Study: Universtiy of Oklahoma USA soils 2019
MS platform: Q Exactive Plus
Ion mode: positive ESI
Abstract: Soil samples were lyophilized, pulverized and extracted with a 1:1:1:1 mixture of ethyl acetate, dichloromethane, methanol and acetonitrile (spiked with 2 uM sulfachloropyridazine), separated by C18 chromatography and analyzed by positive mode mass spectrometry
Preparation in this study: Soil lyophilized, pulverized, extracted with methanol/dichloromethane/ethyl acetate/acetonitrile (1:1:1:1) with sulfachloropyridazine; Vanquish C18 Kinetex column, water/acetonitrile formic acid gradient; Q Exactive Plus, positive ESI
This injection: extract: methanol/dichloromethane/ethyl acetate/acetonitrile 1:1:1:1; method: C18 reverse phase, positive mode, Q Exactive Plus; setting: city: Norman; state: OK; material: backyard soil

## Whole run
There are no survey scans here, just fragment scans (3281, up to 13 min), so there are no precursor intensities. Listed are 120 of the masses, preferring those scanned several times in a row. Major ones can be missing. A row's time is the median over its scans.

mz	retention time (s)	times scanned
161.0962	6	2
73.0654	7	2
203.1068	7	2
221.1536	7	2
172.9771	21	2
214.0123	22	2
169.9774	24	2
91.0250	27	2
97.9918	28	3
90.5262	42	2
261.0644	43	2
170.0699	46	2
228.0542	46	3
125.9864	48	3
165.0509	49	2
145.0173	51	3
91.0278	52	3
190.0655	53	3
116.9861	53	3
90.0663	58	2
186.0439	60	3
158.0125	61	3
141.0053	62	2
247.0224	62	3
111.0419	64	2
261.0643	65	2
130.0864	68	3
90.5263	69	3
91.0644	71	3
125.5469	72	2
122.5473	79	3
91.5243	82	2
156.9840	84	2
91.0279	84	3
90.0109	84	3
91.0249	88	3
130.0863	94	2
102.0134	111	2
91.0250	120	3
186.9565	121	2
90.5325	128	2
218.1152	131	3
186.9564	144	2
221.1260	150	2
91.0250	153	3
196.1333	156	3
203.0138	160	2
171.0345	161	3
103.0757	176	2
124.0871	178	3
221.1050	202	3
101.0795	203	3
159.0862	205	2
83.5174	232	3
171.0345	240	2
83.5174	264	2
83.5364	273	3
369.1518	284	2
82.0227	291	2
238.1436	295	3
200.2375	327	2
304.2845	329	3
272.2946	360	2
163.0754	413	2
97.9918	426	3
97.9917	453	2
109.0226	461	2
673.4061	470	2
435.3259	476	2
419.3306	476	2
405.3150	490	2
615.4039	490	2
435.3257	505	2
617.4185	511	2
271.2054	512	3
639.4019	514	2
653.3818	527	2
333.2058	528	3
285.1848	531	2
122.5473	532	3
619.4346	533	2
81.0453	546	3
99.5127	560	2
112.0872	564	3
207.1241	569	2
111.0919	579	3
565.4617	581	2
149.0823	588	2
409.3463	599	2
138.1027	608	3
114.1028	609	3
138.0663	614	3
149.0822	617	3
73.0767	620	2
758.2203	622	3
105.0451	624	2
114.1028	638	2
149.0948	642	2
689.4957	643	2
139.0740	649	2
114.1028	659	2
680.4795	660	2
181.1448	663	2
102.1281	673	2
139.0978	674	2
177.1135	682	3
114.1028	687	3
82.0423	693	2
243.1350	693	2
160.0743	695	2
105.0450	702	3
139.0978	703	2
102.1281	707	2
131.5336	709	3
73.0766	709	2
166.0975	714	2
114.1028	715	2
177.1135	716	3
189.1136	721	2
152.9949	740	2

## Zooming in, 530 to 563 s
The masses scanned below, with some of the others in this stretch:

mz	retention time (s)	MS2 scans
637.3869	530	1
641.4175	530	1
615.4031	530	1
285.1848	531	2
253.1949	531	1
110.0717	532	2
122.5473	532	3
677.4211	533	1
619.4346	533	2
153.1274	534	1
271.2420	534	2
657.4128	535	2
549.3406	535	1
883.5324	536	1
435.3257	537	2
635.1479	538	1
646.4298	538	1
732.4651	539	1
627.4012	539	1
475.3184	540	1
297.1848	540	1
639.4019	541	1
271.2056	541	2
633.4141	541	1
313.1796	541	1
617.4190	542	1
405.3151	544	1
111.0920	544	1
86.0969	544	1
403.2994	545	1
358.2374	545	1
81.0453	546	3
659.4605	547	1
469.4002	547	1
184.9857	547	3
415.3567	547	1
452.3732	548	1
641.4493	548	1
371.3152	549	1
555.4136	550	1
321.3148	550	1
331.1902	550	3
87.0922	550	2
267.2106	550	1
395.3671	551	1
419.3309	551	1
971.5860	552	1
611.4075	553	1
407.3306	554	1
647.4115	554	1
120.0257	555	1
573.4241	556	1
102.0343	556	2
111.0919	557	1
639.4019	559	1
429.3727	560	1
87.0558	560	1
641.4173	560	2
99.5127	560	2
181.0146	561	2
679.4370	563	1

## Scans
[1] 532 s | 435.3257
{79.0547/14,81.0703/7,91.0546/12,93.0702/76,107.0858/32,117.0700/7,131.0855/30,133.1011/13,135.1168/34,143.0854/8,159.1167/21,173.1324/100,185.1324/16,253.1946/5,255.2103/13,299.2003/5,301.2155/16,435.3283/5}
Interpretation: Ion C30H43O2+, likely [M+H]+ of C30H42O2; structure open. Class: Prenol lipids.
Ranked candidates: CC(C)c1ccc2c(c1)CCC1C(C)(C(=O)OCC3=CCC4CC3C4(C)C)CCCC21C as [M+H]+ (in silico) 15%; C=C1CC23CCC4C(C)(C(=O)OC5C=C(C)C(O)CC5C(C)C)CCCC4(C)C2=CCC1C3 as [M+H-H2O]+ 5%; other 80%
Assigned peaks: 79.0547: C6H7+; 81.0703: C6H9+; 91.0546: C7H7+; 93.0702: C7H9+; 107.0858: C8H11+; 117.0700: C9H9+; 131.0855: C10H11+; 133.1011: C10H13+; 135.1168: C10H15+; 143.0854: C11H11+; 159.1167: C12H15+; 173.1324: C13H17+; 185.1324: C14H17+; 253.1946: C19H25+; 255.2103: C19H27+; 299.2003: C20H27O2+; 301.2155: C20H29O2+; 435.3283: precursor

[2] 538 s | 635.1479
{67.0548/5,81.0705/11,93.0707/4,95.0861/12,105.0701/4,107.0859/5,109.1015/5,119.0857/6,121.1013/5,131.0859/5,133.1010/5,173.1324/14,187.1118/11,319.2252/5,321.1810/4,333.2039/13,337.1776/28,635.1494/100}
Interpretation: Small ions: 173.1324 C13H17+, 133.1010 C10H13+, 131.0859 C10H11+, 121.1013 C9H13+, 119.0857 C9H11+, 109.1015 C8H13+, 107.0859 C8H11+, 105.0701 C8H9+, 95.0861 C7H11+, 93.0707 C7H9+, 81.0705 C6H9+, 67.0548 C5H7+.

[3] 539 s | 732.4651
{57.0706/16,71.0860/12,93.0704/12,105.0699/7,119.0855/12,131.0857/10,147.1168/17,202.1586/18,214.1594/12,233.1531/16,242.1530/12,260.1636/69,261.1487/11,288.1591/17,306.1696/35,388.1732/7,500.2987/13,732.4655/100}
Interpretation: Small ions: 147.1168 C11H15+, 131.0857 C10H11+, 119.0855 C9H11+, 105.0699 C8H9+, 93.0704 C7H9+, 71.0860 C5H11+, 57.0706 C4H9+. Formula candidates: C39H67NNaO10+, score 0.22.

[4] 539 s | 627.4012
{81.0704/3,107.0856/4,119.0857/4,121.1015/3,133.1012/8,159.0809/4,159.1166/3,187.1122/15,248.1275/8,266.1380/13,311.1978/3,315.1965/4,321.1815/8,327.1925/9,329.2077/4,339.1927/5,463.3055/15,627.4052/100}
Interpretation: Small ions: 159.1166 C12H15+, 133.1012 C10H13+, 121.1015 C9H13+, 119.0857 C9H11+, 107.0856 C8H11+, 81.0704 C6H9+. Formula candidates: C36H55N2O7+, score 0.11.

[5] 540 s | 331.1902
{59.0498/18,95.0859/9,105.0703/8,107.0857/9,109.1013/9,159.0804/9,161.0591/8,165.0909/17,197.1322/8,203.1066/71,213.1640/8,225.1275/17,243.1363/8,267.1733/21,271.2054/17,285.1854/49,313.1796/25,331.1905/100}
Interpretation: Ion formula C20H27O4+; adduct and structure open.
Assigned peaks: 59.0498: C3H7O+; 95.0859: C7H11+; 105.0703: C8H9+; 107.0857: C8H11+; 109.1013: C8H13+; 159.0804: C11H11O+; 161.0591: C10H9O2+; 165.0909: C10H13O2+; 197.1322: C15H17+; 203.1066: C13H15O2+; 213.1640: C16H21+; 225.1275: C16H17O+; 285.1854: C19H25O2+ loss of CH2O2; 313.1796: C20H25O3+ loss of H2O; 331.1905: precursor

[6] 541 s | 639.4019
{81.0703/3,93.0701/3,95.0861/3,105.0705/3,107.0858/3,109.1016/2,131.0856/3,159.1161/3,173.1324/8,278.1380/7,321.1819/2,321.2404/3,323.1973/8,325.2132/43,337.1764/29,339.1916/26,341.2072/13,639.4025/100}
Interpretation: Small ions: 173.1324 C13H17+, 131.0856 C10H11+, 109.1016 C8H13+, 107.0858 C8H11+, 105.0705 C8H9+, 95.0861 C7H11+, 93.0701 C7H9+, 81.0703 C6H9+.

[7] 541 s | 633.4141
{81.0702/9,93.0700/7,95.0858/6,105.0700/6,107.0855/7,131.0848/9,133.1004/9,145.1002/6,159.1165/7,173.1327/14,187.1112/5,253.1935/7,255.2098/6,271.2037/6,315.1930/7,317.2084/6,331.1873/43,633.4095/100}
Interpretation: Small ions: 173.1327 C13H17+, 159.1165 C12H15+, 107.0855 C8H11+, 105.0700 C8H9+, 95.0858 C7H11+, 93.0700 C7H9+, 81.0702 C6H9+.

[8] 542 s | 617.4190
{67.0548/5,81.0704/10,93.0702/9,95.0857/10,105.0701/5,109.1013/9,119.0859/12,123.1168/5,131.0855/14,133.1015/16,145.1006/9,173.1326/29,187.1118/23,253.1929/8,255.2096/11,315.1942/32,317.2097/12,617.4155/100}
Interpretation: Small ions: 173.1326 C13H17+, 133.1015 C10H13+, 131.0855 C10H11+, 123.1168 C9H15+, 119.0859 C9H11+, 109.1013 C8H13+, 105.0701 C8H9+, 95.0857 C7H11+, 93.0702 C7H9+, 81.0704 C6H9+, 67.0548 C5H7+.

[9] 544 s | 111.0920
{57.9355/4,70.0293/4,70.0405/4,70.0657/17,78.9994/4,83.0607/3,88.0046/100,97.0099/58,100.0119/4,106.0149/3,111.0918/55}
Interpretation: Ion formula probably C6H11N2+. The call may need more than this one scan. Much of the strong signal is not assigned to this ion.

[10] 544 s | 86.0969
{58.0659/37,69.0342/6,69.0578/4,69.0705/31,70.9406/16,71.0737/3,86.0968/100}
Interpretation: Ion C5H12N+, likely [M+H]+ of C5H11N; structure open.
Ranked candidates for C5H11N [M+H]+: Piperidine, C1CCNCC1 39%; 3-methylbutan-1-imine, CC(C)CC=N 10%; 2-methylbutan-1-imine, CCC(C)C=N 4%; other 47%
Assigned peaks: 58.0659: C3H8N+ loss of C2H4; 69.0705: C5H9+ loss of NH3; 86.0968: precursor

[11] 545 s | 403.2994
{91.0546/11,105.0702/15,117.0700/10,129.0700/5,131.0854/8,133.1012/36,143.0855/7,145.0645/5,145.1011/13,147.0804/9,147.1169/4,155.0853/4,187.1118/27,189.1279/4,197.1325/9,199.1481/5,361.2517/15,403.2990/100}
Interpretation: Ion formula probably C29H39O+.
Assigned peaks: 91.0546: C7H7+; 105.0702: C8H9+; 117.0700: C9H9+; 129.0700: C10H9+; 131.0854: C10H11+; 133.1012: C10H13+; 143.0855: C11H11+; 145.0645: C10H9O+; 145.1011: C11H13+; 147.0804: C10H11O+; 147.1169: C11H15+; 155.0853: C12H11+; 187.1118: C13H15O+; 189.1279: C13H17O+; 197.1325: C15H17+; 199.1481: C15H19+; 361.2517: C26H33O+ loss of C3H6; 403.2990: precursor

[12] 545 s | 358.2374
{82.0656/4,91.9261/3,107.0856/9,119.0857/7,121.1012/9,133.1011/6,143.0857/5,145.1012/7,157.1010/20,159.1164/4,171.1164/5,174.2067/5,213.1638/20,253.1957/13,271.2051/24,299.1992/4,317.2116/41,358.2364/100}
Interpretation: Ion formula probably C22H32NO3+. Class: Steroids and steroid derivatives.
Assigned peaks: 82.0656: C5H8N+; 107.0856: C8H11+; 119.0857: C9H11+; 121.1012: C9H13+; 133.1011: C10H13+; 143.0857: C11H11+; 145.1012: C11H13+; 157.1010: C12H13+; 159.1164: C12H15+; 171.1164: C13H15+; 213.1638: C16H21+; 253.1957: C19H25+; 271.2051: C19H27O+ loss of C3H5NO2; 317.2116: C20H29O3+ loss of C2H3N; 358.2364: precursor

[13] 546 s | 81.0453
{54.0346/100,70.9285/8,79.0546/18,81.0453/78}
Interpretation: Ion C4H5N2+, likely [M+H]+ of C4H4N2; structure open.
Ranked candidates for C4H4N2 [M+H]+: Pyrazine, c1cnccn1 22%; Pyrimidine, c1cncnc1 16%; Pyridazine, c1ccnnc1 5%; other 57%
Assigned peaks: 54.0346: C3H4N+ loss of HCN; 81.0453: precursor

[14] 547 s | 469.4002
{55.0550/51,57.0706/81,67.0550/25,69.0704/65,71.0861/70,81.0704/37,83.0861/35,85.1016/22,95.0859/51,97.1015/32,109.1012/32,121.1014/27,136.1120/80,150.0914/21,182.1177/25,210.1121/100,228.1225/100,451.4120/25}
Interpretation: Ion formula probably C27H53N2O4+.
Assigned peaks: 55.0550: C4H7+; 57.0706: C4H9+; 67.0550: C5H7+; 69.0704: C5H9+; 71.0861: C5H11+; 81.0704: C6H9+; 83.0861: C6H11+; 85.1016: C6H13+; 95.0859: C7H11+; 97.1015: C7H13+; 109.1012: C8H13+; 121.1014: C9H13+; 136.1120: C9H14N+; 150.0914: C9H12NO+; 182.1177: C10H16NO2+; 210.1121: C11H16NO3+; 228.1225: C11H18NO4+

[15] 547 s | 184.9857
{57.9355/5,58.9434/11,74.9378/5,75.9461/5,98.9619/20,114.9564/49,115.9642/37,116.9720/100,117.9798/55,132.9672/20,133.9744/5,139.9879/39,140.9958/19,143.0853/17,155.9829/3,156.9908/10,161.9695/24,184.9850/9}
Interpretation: Likely inorganic or metal-containing ion.

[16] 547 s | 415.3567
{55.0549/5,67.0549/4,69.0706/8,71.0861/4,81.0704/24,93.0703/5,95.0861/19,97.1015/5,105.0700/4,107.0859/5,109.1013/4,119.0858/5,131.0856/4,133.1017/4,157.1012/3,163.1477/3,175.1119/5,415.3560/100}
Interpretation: Ion formula C28H47O2+; adduct and structure open.
Assigned peaks: 55.0549: C4H7+; 67.0549: C5H7+; 69.0706: C5H9+; 71.0861: C5H11+; 81.0704: C6H9+; 93.0703: C7H9+; 95.0861: C7H11+; 97.1015: C7H13+; 105.0700: C8H9+; 107.0859: C8H11+; 109.1013: C8H13+; 119.0858: C9H11+; 131.0856: C10H11+; 133.1017: C10H13+; 157.1012: C12H13+; 163.1477: C12H19+; 175.1119: C12H15O+; 415.3560: precursor

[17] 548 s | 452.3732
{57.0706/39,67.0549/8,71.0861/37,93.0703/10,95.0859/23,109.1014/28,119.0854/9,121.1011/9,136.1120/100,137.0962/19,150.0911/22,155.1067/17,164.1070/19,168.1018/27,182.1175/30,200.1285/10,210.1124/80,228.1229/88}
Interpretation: Ion formula probably C27H50NO4+. Class: Fatty Acyls.
Assigned peaks: 57.0706: C4H9+; 67.0549: C5H7+; 71.0861: C5H11+; 93.0703: C7H9+; 95.0859: C7H11+; 109.1014: C8H13+; 119.0854: C9H11+; 121.1011: C9H13+; 136.1120: C9H14N+; 137.0962: C9H13O+; 150.0911: C9H12NO+; 155.1067: C9H15O2+; 164.1070: C10H14NO+; 168.1018: C9H14NO2+; 182.1175: C10H16NO2+; 200.1285: C10H18NO3+; 210.1124: C11H16NO3+; 228.1229: C11H18NO4+

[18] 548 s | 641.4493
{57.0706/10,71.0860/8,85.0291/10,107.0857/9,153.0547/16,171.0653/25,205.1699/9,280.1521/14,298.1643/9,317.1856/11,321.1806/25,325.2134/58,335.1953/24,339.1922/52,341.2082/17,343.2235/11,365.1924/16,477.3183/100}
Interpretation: Small ions: 107.0857 C8H11+, 85.0291 C4H5O2+, 71.0860 C5H11+, 57.0706 C4H9+.

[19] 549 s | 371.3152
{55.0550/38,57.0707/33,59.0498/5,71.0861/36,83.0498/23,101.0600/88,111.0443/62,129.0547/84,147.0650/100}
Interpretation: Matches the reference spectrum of Di(2-ethylhexyl) adipate. Formula C22H42O4, ion [M+H]+, structure CCCCC(CC)COC(=O)CCCCC(=O)OCC(CC)CCCC. Compound class: Lipids and lipid-like molecules / Fatty Acyls.
Assigned peaks: 55.0550: C4H7+; 57.0707: C4H9+ from *CCCC; 71.0861: C5H11+; 83.0498: C5H7O+; 101.0600: C5H9O2+; 111.0443: C6H7O2+; 129.0547: C6H9O3+; 147.0650: C6H11O4+

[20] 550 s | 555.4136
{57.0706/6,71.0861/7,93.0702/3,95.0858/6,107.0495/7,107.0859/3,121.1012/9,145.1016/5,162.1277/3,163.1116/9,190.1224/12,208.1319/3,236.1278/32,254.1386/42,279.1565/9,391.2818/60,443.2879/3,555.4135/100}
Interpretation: Small ions: 162.1277 C11H16N+, 145.1016 C11H13+, 121.1012 C9H13+, 107.0495 C7H7O+, 95.0858 C7H11+, 71.0861 C5H11+, 57.0706 C4H9+. Formula candidates: C27H60N2O7P+, score 0.09.

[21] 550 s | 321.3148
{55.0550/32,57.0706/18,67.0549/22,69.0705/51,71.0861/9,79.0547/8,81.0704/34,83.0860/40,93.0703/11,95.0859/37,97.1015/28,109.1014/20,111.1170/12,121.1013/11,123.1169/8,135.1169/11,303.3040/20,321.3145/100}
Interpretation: Ion formula C22H41O+; adduct and structure open. Class: Fatty Acyls.
Assigned peaks: 55.0550: C4H7+; 57.0706: C4H9+; 67.0549: C5H7+; 69.0705: C5H9+; 71.0861: C5H11+; 79.0547: C6H7+; 81.0704: C6H9+; 83.0860: C6H11+; 93.0703: C7H9+; 95.0859: C7H11+; 97.1015: C7H13+; 109.1014: C8H13+; 111.1170: C8H15+; 121.1013: C9H13+; 123.1169: C9H15+; 135.1169: C10H15+; 303.3040: C22H39+ loss of H2O; 321.3145: precursor

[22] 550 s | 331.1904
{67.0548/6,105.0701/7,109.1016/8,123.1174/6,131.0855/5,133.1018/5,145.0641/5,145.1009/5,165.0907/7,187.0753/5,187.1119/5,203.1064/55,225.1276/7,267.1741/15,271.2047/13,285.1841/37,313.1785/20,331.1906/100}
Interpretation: Ion C20H27O4+, likely [M+H]+ of C20H26O4; structure open. Class: Prenol lipids.
Ranked candidates for C20H26O4 [M+H]+: 15-Hydroxy-7-oxodehydroabietic acid, CC(C)(O)c1ccc2c(c1)C(=O)CC1C(C)(C(=O)O)CCCC21C 15%; CC(C)C1=CC(=O)C2=C(CCC3C(C)(C(=O)O)CCCC23C)C1=O 7%; CC(CO)c1ccc2c(c1)C(=O)CC1C(C)(C(=O)O)CCCC21C (in silico) 4%; other 74%
Assigned peaks: 67.0548: C5H7+; 105.0701: C8H9+; 109.1016: C8H13+; 123.1174: C9H15+; 131.0855: C10H11+; 133.1018: C10H13+; 145.0641: C10H9O+; 145.1009: C11H13+; 165.0907: C10H13O2+; 187.0753: C12H11O2+; 187.1119: C13H15O+; 203.1064: C13H15O2+; 225.1276: C16H17O+; 267.1741: C19H23O+ loss of CH2O2 + H2O; 285.1841: C19H25O2+ loss of CH2O2; 331.1906: precursor

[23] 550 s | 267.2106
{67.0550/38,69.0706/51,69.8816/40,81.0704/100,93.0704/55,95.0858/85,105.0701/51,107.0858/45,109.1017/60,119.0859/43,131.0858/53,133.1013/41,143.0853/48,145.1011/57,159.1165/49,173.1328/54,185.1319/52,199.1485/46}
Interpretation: Ion formula C20H27+; adduct and structure open.
Assigned peaks: 67.0550: C5H7+; 69.0706: C5H9+; 81.0704: C6H9+; 93.0704: C7H9+; 95.0858: C7H11+; 105.0701: C8H9+; 107.0858: C8H11+; 109.1017: C8H13+; 119.0859: C9H11+; 131.0858: C10H11+; 133.1013: C10H13+; 143.0853: C11H11+; 145.1011: C11H13+; 159.1165: C12H15+; 173.1328: C13H17+ loss of C7H10; 185.1319: C14H17+ loss of C6H10; 199.1485: C15H19+ loss of C5H8

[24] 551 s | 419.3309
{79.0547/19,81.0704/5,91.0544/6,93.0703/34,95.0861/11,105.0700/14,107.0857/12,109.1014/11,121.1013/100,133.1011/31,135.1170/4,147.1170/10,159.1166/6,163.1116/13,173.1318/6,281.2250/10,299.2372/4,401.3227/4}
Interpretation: Ion formula probably C30H43O+.
Assigned peaks: 79.0547: C6H7+; 81.0704: C6H9+; 91.0544: C7H7+; 93.0703: C7H9+; 95.0861: C7H11+; 105.0700: C8H9+; 107.0857: C8H11+; 109.1014: C8H13+; 121.1013: C9H13+; 133.1011: C10H13+; 135.1170: C10H15+; 147.1170: C11H15+; 159.1166: C12H15+; 163.1116: C11H15O+; 173.1318: C13H17+; 299.2372: C21H31O+; 401.3227: C30H41+ loss of H2O

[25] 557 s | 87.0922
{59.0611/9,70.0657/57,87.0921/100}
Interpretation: Ion C4H11N2+, likely [M+H]+ of C4H10N2; structure open.
Assigned peaks: 59.0611: C2H7N2+ loss of C2H4; 70.0657: C4H8N+ loss of NH3; 87.0921: precursor

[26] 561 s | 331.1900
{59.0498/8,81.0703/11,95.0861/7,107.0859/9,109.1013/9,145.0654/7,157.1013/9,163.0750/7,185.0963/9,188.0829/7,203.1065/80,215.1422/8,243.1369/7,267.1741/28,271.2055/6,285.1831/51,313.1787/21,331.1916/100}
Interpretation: [M+H]+ of C20H26O4, probably 15-Hydroxy-7-oxodehydroabietic acid, CC(C)(O)c1ccc2c(c1)C(=O)CC1C(C)(C(=O)O)CCCC21C.
Ranked candidates for C20H26O4 [M+H]+: 15-Hydroxy-7-oxodehydroabietic acid, CC(C)(O)c1ccc2c(c1)C(=O)CC1C(C)(C(=O)O)CCCC21C 75%; CC1(C(=O)O)CCCC2(C)C1CCC1(C)c3cocc3C(=O)CC12 4%; other 21%
Assigned peaks: 59.0498: C3H7O+; 81.0703: C6H9+; 95.0861: C7H11+; 107.0859: C8H11+; 109.1013: C8H13+; 145.0654: C10H9O+; 157.1013: C12H13+; 163.0750: C10H11O2+; 185.0963: C13H13O+; 203.1065: C13H15O2+; 267.1741: C19H23O+ loss of CH2O2 + H2O; 331.1916: precursor

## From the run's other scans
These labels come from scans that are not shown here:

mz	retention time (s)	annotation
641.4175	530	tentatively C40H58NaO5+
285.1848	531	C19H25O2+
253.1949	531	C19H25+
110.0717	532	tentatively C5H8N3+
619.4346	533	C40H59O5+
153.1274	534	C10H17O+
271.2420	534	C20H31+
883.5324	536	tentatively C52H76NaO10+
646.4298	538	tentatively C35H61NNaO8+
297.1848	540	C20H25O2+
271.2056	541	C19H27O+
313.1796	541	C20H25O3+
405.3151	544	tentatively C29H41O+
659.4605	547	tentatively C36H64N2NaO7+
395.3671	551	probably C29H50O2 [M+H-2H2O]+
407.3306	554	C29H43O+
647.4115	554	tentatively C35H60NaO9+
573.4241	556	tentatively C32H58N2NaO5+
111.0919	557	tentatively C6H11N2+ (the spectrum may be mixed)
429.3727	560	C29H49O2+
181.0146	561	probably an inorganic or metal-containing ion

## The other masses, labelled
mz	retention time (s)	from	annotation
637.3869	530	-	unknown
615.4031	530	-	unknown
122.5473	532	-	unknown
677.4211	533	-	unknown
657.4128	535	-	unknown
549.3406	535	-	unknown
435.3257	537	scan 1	probably C30H42O2 [M+H]+
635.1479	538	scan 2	unknown
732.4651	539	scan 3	unknown
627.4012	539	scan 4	unknown
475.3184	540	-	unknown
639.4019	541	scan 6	unknown
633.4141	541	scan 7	unknown
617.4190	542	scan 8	unknown
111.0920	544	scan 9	tentatively C6H11N2+ (the spectrum may be mixed)
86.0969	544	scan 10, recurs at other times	probably C5H11N [M+H]+ (perhaps background, or a peak's tail)
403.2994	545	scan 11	tentatively C29H39O+
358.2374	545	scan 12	tentatively C22H32NO3+
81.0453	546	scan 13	probably C4H4N2 [M+H]+
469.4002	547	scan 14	tentatively C27H53N2O4+
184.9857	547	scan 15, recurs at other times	probably an inorganic or metal-containing ion (perhaps background, or a peak's tail)
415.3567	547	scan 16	C28H47O2+
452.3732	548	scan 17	tentatively C27H50NO4+
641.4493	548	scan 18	unknown
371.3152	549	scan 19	putatively Di(2-ethylhexyl) adipate, C22H42O4 [M+H]+, usually a lab contaminant
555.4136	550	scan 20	unknown
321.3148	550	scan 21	C22H41O+
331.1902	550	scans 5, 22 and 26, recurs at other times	likely 15-Hydroxy-7-oxodehydroabietic acid, C20H26O4 [M+H]+ (perhaps background, or a peak's tail)
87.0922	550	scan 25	probably C4H10N2 [M+H]+
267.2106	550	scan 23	C20H27+
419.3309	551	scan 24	tentatively C30H43O+
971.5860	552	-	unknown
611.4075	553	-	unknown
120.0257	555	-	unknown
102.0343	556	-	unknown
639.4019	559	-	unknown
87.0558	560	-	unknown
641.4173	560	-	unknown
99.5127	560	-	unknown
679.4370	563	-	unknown